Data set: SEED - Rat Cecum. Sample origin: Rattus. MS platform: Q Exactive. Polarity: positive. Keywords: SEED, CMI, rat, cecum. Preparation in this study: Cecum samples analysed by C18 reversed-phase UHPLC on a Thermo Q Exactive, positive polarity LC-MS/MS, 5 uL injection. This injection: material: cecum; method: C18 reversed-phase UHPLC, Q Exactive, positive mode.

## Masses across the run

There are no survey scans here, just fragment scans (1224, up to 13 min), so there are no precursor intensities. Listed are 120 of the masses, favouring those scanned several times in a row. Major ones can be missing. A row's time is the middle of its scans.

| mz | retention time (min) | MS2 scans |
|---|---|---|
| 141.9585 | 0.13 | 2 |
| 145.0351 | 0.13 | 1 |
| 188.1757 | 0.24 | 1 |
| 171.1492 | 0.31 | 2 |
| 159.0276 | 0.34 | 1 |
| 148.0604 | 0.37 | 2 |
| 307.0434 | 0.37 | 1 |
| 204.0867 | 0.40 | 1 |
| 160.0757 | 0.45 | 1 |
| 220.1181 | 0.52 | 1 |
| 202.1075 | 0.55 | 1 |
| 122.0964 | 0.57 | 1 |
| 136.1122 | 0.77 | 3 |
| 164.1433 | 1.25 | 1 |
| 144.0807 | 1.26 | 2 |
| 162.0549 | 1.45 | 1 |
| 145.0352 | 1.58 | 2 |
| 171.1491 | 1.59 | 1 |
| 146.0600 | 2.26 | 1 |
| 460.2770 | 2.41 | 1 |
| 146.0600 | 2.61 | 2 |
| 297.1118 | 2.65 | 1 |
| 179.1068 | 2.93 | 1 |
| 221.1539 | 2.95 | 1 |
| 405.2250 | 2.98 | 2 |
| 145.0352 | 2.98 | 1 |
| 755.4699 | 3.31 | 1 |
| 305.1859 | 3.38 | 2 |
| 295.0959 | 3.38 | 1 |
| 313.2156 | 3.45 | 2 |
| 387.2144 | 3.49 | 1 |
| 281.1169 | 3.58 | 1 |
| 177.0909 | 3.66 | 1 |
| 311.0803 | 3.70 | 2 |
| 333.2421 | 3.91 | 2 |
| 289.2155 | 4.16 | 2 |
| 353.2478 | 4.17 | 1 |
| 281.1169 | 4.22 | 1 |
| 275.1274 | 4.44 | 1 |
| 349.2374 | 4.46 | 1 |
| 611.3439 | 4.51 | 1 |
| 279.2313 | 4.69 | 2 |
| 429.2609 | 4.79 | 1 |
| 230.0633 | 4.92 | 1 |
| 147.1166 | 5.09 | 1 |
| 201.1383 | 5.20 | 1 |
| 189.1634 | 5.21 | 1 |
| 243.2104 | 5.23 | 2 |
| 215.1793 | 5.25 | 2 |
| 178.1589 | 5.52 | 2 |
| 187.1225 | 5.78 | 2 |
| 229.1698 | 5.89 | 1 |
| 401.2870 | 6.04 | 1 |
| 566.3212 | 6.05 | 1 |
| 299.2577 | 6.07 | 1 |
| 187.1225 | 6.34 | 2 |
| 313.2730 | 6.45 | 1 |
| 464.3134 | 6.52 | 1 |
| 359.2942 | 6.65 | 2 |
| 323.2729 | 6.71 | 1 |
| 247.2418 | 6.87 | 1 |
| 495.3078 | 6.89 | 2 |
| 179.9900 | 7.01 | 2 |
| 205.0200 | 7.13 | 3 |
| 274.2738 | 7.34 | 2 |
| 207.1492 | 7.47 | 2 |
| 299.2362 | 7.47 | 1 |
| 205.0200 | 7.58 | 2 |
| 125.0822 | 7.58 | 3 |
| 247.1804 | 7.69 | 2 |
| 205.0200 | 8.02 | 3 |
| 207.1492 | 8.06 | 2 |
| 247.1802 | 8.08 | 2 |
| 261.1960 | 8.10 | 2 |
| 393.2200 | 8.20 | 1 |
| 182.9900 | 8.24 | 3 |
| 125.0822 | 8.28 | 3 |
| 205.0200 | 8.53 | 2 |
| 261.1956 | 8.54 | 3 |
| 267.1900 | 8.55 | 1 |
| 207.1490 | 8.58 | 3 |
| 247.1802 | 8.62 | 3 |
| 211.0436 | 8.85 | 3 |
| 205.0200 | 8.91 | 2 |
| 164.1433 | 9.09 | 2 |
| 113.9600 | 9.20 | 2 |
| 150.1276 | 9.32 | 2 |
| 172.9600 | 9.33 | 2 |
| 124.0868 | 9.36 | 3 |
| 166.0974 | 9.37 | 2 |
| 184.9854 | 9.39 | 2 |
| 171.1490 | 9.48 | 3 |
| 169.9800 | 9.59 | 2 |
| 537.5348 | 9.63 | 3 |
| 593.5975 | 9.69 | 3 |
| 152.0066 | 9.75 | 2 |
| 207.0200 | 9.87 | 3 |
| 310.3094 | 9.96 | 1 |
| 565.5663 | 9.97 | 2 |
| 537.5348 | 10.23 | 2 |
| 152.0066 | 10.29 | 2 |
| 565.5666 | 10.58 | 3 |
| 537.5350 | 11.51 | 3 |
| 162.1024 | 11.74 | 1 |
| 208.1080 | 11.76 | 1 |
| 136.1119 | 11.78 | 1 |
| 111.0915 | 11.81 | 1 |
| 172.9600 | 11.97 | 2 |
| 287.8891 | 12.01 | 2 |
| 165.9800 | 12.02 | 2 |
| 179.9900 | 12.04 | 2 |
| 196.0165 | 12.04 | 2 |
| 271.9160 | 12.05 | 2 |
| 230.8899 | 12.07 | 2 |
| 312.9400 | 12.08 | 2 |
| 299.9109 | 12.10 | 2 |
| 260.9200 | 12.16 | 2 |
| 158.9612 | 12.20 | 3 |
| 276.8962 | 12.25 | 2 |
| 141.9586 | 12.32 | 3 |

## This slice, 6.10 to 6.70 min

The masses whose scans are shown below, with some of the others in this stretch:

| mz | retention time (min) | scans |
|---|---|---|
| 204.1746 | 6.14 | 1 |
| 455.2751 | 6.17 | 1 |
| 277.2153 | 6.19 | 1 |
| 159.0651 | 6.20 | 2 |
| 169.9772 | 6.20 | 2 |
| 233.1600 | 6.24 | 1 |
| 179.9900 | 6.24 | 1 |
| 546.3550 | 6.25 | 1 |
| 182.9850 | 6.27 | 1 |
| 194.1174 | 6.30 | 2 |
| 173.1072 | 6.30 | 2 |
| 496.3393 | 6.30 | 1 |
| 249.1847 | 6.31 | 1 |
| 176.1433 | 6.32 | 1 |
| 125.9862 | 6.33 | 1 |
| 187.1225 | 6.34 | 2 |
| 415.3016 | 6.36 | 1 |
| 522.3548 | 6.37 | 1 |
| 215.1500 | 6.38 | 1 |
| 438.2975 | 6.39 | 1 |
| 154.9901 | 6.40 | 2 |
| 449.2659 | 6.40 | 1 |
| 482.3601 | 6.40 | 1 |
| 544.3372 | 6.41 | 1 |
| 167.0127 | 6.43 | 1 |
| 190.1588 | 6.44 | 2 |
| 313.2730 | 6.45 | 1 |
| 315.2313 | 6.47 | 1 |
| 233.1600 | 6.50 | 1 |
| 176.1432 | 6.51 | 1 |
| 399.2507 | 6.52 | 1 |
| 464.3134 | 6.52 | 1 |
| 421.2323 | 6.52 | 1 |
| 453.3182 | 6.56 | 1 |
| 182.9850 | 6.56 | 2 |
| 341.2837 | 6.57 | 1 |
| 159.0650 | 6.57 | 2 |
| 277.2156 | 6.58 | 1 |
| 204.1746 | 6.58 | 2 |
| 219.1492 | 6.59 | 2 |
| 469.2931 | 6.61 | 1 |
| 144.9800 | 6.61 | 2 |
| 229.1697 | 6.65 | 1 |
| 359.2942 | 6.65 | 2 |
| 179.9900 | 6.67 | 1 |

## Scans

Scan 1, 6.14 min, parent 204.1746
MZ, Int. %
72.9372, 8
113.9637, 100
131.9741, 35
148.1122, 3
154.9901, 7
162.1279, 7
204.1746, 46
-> Composition C14H22N+; not identified further. Another ion of the same compound would help confirm this. Some main peaks are unassigned, so the spectrum may be mixed.

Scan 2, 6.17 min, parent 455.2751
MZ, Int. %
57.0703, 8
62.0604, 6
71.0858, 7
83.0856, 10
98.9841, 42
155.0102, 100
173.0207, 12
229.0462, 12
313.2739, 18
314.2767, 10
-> A weak lead: LPG O-15:1, C21H43O8P, [M+H]+. Confidence 0.50.
Peak formulas, by exact mass: 313.2739 C19H37O3+; 229.0462 C6H14O7P+; 173.0207 C3H10O6P+; 155.0102 C3H8O5P+; 98.9841 H4O4P+; 83.0856 C6H11+; 71.0858 C5H11+; 57.0703 C4H9+

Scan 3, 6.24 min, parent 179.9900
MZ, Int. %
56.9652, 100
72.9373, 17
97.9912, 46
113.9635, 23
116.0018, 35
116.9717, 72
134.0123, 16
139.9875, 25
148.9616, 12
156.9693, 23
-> Reads as inorganic or metal-containing ion. Confidence 0.80.

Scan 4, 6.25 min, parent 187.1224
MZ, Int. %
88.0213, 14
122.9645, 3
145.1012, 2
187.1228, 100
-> Ion formula probably C12H15N2+. A better scan would help confirm this.

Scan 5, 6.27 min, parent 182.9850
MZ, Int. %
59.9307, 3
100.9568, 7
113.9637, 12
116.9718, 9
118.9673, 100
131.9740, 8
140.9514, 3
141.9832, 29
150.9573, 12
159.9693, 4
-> Reads as inorganic or metal-containing ion. Confidence 0.80.

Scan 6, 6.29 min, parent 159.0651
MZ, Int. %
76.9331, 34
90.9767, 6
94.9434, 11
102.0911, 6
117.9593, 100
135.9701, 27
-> Reads as inorganic or metal-containing ion. Confidence 0.80.

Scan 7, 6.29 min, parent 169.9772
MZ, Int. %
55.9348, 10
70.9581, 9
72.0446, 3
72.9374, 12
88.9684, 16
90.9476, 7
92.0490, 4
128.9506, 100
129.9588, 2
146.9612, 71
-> Reads as inorganic or metal-containing ion. Confidence 0.80.

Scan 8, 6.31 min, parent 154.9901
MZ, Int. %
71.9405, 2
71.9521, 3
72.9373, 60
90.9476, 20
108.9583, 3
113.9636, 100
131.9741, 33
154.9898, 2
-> Reads as inorganic or metal-containing ion. Confidence 0.80.

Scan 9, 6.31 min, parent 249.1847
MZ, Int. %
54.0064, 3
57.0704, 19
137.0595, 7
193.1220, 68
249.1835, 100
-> [M+H]+ of C16H24O2, probably 3',5'-Bis(tert-butyl)-4'-hydroxyacetophenone, CC(=O)c1cc(C(C)(C)C)c(O)c(C(C)(C)C)c1. Confidence 0.76.
Chance of each structure for C16H24O2 [M+H]+: 0.76 3',5'-Bis(tert-butyl)-4'-hydroxyacetophenone, CC(=O)c1cc(C(C)(C)C)c(O)c(C(C)(C)C)c1; 0.03 1-(3,5-ditert-butyl-2-hydroxyphenyl)ethanone, CC(=O)c1cc(C(C)(C)C)cc(C(C)(C)C)c1O; 0.03 7-tert-butyl-2,2,8-trimethyl-3,4-dihydrochromen-6-ol, Cc1c2c(cc(O)c1C(C)(C)C)CCC(C)(C)O2; 0.18 something else
Peak formulas, by exact mass: 249.1835 precursor; 193.1220 C12H17O2+ (piece *c1cc(C(C)=O)cc(C(C)(C)C)c1O); 137.0595 C8H9O2+; 57.0704 C4H9+ (piece *C(C)(C)C)

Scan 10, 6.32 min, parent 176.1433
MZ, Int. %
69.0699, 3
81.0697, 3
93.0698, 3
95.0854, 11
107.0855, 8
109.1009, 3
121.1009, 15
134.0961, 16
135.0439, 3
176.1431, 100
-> Composition C12H18N+; not identified further. Confidence 0.99.
Peak formulas, by exact mass: 176.1431 precursor; 134.0961 C9H12N+ loss of C3H6; 121.1009 C9H13+ loss of C3H5N; 109.1009 C8H13+ loss of C4H5N; 107.0855 C8H11+ loss of C4H7N; 95.0854 C7H11+ loss of C5H7N; 93.0698 C7H9+ loss of C5H9N; 81.0697 C6H9+ loss of C6H9N; 69.0699 C5H9+

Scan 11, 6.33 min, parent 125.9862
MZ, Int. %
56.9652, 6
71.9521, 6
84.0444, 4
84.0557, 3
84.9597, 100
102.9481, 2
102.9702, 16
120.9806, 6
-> Likely calcium adduct ion: CaC3H4NO2+. Confidence 0.65.

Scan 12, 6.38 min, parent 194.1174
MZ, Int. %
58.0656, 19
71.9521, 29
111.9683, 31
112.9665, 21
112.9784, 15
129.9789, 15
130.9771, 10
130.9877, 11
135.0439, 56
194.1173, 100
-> Likely formula C11H16NO2 ([M]+, ion C11H16NO2+).

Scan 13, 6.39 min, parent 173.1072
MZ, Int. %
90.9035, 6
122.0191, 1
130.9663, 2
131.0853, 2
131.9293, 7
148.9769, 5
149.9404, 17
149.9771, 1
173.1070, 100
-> Reads as inorganic or metal-containing ion. A better scan would help confirm this. Confidence 0.78.

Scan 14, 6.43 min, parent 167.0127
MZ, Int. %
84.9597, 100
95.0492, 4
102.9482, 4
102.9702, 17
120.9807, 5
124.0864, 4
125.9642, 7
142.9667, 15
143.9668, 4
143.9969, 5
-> Reads as inorganic or metal-containing ion. Confidence 0.80.

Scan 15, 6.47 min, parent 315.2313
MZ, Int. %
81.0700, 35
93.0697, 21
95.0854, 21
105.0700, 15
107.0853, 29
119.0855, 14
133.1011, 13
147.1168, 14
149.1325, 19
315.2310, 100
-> Composition C21H31O2+; not identified further. Confidence 1.00. Class: Steroids and steroid derivatives.
Peak formulas, by exact mass: 315.2310 precursor; 149.1325 C11H17+; 147.1168 C11H15+; 133.1011 C10H13+; 119.0855 C9H11+; 107.0853 C8H11+; 105.0700 C8H9+; 95.0854 C7H11+; 93.0697 C7H9+; 81.0700 C6H9+

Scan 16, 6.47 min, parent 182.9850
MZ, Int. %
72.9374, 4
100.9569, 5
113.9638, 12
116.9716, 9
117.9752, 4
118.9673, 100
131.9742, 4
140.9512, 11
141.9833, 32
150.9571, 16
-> Reads as inorganic or metal-containing ion. Confidence 0.80.

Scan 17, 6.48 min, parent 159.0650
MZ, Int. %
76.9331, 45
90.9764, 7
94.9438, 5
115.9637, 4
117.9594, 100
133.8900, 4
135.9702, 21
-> Reads as inorganic or metal-containing ion. Confidence 0.80.

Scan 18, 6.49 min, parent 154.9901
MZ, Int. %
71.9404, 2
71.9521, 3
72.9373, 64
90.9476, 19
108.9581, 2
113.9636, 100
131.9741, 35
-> Reads as inorganic or metal-containing ion. Confidence 0.80.

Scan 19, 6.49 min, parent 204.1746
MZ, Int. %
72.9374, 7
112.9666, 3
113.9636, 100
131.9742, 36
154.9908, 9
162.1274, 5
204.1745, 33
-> Ion formula probably C14H22N+. Another ion of the same compound would help confirm this. Some main peaks are unassigned, so the spectrum may be mixed.

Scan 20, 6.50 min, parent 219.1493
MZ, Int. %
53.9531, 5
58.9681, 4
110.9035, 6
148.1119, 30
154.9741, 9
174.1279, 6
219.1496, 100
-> Likely formula C13H18N2O ([M+H]+, ion C13H19N2O+). Confidence 0.77.
Chance of each structure for C13H18N2O [M+H]+: 0.11 2-amino-N-(5,6,7,8-tetrahydronaphthalen-1-yl)propanamide, CC(N)C(=O)Nc1cccc2c1CCCC2; 0.89 something else
Peak formulas, by exact mass: 219.1496 precursor; 174.1279 C12H16N+ loss of CH3NO; 148.1119 C10H14N+ loss of C3H5NO

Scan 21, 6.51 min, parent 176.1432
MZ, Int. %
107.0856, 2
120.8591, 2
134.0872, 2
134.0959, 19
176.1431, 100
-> Composition C12H18N+; not identified further. Confidence 0.98.
Peak formulas, by exact mass: 176.1431 precursor; 134.0959 C9H12N+ loss of C3H6; 107.0856 C8H11+ loss of C4H7N

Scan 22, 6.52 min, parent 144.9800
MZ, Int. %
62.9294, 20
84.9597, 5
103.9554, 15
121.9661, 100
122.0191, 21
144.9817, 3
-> Reads as inorganic or metal-containing ion. Confidence 0.80.

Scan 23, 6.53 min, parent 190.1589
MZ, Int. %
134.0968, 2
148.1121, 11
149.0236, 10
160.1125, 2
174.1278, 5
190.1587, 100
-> Composition C13H20N+; not identified further. Confidence 1.00.
Chance of each structure for C13H19N [M+H]+: 0.04 3,3-dimethyl-6-propan-2-yl-1,2-dihydroindole, CC(C)c1ccc2c(c1)NCC2(C)C; 0.04 2-methyl-8-propan-2-yl-1,2,3,4-tetrahydroquinoline, CC1CCc2cccc(C(C)C)c2N1; 0.04 3,3-dimethyl-7-propan-2-yl-1,2-dihydroindole, CC(C)c1cccc2c1NCC2(C)C; 0.88 something else
Peak formulas, by exact mass: 190.1587 precursor; 174.1278 C12H16N+ loss of CH4; 160.1125 C11H14N+ loss of C2H6; 148.1121 C10H14N+ loss of C3H6; 134.0968 C9H12N+ loss of C4H8

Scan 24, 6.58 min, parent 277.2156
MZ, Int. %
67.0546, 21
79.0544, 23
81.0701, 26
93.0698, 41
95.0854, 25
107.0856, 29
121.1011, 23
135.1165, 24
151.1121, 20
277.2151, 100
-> Composition C18H29O2+; not identified further. Confidence 1.00.
Peak formulas, by exact mass: 277.2151 precursor; 151.1121 C10H15O+; 135.1165 C10H15+; 121.1011 C9H13+; 107.0856 C8H11+; 95.0854 C7H11+; 93.0698 C7H9+; 81.0701 C6H9+; 79.0544 C6H7+; 67.0546 C5H7+

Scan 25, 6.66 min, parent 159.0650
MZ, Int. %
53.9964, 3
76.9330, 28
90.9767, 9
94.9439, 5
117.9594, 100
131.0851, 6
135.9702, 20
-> Reads as inorganic or metal-containing ion. Confidence 0.80.

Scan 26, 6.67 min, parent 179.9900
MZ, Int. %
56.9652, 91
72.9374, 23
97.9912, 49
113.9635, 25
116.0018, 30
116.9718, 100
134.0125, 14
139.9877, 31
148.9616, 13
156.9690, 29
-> Reads as inorganic or metal-containing ion. Confidence 0.80.

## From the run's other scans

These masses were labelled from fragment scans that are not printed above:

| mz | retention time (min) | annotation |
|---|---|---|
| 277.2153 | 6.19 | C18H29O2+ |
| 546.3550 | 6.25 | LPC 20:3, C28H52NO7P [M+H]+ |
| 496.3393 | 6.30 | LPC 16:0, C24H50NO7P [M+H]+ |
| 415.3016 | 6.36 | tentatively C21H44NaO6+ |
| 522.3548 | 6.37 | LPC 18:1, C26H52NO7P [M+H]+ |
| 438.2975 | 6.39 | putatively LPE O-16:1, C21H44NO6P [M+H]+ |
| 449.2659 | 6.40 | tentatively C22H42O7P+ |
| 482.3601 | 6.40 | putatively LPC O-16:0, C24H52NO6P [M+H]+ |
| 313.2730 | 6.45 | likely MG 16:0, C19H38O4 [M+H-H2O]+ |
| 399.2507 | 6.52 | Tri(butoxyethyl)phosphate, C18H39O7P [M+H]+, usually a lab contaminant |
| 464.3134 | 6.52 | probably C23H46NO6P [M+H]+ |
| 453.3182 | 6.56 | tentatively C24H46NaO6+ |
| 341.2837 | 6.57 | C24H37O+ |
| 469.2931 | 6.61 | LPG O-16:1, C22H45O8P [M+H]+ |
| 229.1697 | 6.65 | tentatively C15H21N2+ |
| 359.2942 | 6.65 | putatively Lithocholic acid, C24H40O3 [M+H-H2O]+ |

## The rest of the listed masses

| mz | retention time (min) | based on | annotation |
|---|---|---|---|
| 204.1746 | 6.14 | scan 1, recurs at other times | probably C14H22N+ (the spectrum may be mixed) (perhaps background, or a peak's tail) |
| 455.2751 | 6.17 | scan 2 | tentatively LPG O-15:1, C21H43O8P [M+H]+ |
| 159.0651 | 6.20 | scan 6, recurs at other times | probably an inorganic or metal-containing ion (perhaps background, or a peak's tail) |
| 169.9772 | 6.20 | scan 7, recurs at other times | probably an inorganic or metal-containing ion (perhaps background, or a peak's tail) |
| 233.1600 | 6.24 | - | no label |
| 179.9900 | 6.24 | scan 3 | probably an inorganic or metal-containing ion |
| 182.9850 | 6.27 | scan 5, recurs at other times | probably an inorganic or metal-containing ion (perhaps background, or a peak's tail) |
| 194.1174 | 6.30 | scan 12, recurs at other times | probably C11H16NO2 [M]+ (perhaps background, or a peak's tail) |
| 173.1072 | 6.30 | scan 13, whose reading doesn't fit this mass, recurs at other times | no label (perhaps background, or a peak's tail) |
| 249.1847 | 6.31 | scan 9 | likely 3',5'-Bis(tert-butyl)-4'-hydroxyacetophenone, C16H24O2 [M+H]+, usually a lab contaminant |
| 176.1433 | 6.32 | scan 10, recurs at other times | C12H18N+ (perhaps background, or a peak's tail) |
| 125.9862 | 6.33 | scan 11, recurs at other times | probably a calcium adduct ion (perhaps background, or a peak's tail) |
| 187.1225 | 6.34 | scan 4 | tentatively C12H15N2+ |
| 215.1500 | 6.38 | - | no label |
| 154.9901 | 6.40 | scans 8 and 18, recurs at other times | probably an inorganic or metal-containing ion (perhaps background, or a peak's tail) |
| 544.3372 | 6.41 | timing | probably [M+Na]+ of the molecule that gives 522.3548 (LPC 18:1) |
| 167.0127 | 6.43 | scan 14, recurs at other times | probably an inorganic or metal-containing ion (perhaps background, or a peak's tail) |
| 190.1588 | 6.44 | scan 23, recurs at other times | C13H20N+ (perhaps background, or a peak's tail) |
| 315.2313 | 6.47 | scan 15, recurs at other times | C21H31O2+ (perhaps background, or a peak's tail) |
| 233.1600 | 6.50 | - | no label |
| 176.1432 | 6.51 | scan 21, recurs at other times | C12H18N+ (perhaps background, or a peak's tail) |
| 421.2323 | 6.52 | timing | probably [M+Na]+ of the molecule that gives 399.2507 (Tri(butoxyethyl)phosphate), usually a lab contaminant |
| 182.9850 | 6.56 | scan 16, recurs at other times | probably an inorganic or metal-containing ion (perhaps background, or a peak's tail) |
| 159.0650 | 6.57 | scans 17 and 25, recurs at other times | probably an inorganic or metal-containing ion (perhaps background, or a peak's tail) |
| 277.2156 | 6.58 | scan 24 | C18H29O2+ |
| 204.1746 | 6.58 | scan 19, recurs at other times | tentatively C14H22N+ (the spectrum may be mixed) (perhaps background, or a peak's tail) |
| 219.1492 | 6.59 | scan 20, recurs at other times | probably C13H18N2O [M+H]+ (perhaps background, or a peak's tail) |
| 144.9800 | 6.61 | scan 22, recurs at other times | probably an inorganic or metal-containing ion (perhaps background, or a peak's tail) |
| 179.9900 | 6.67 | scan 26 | probably an inorganic or metal-containing ion |

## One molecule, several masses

- At 6.37 min, 2 masses probably come from one molecule, LPC 18:1 (C26H52NO7P): 522.3548 [M+H]+ and 544.3372 [M+Na]+.
- At 6.52 min, 2 masses probably come from one molecule, Tri(butoxyethyl)phosphate (C18H39O7P), usually a lab contaminant: 399.2507 [M+H]+ and 421.2323 [M+Na]+.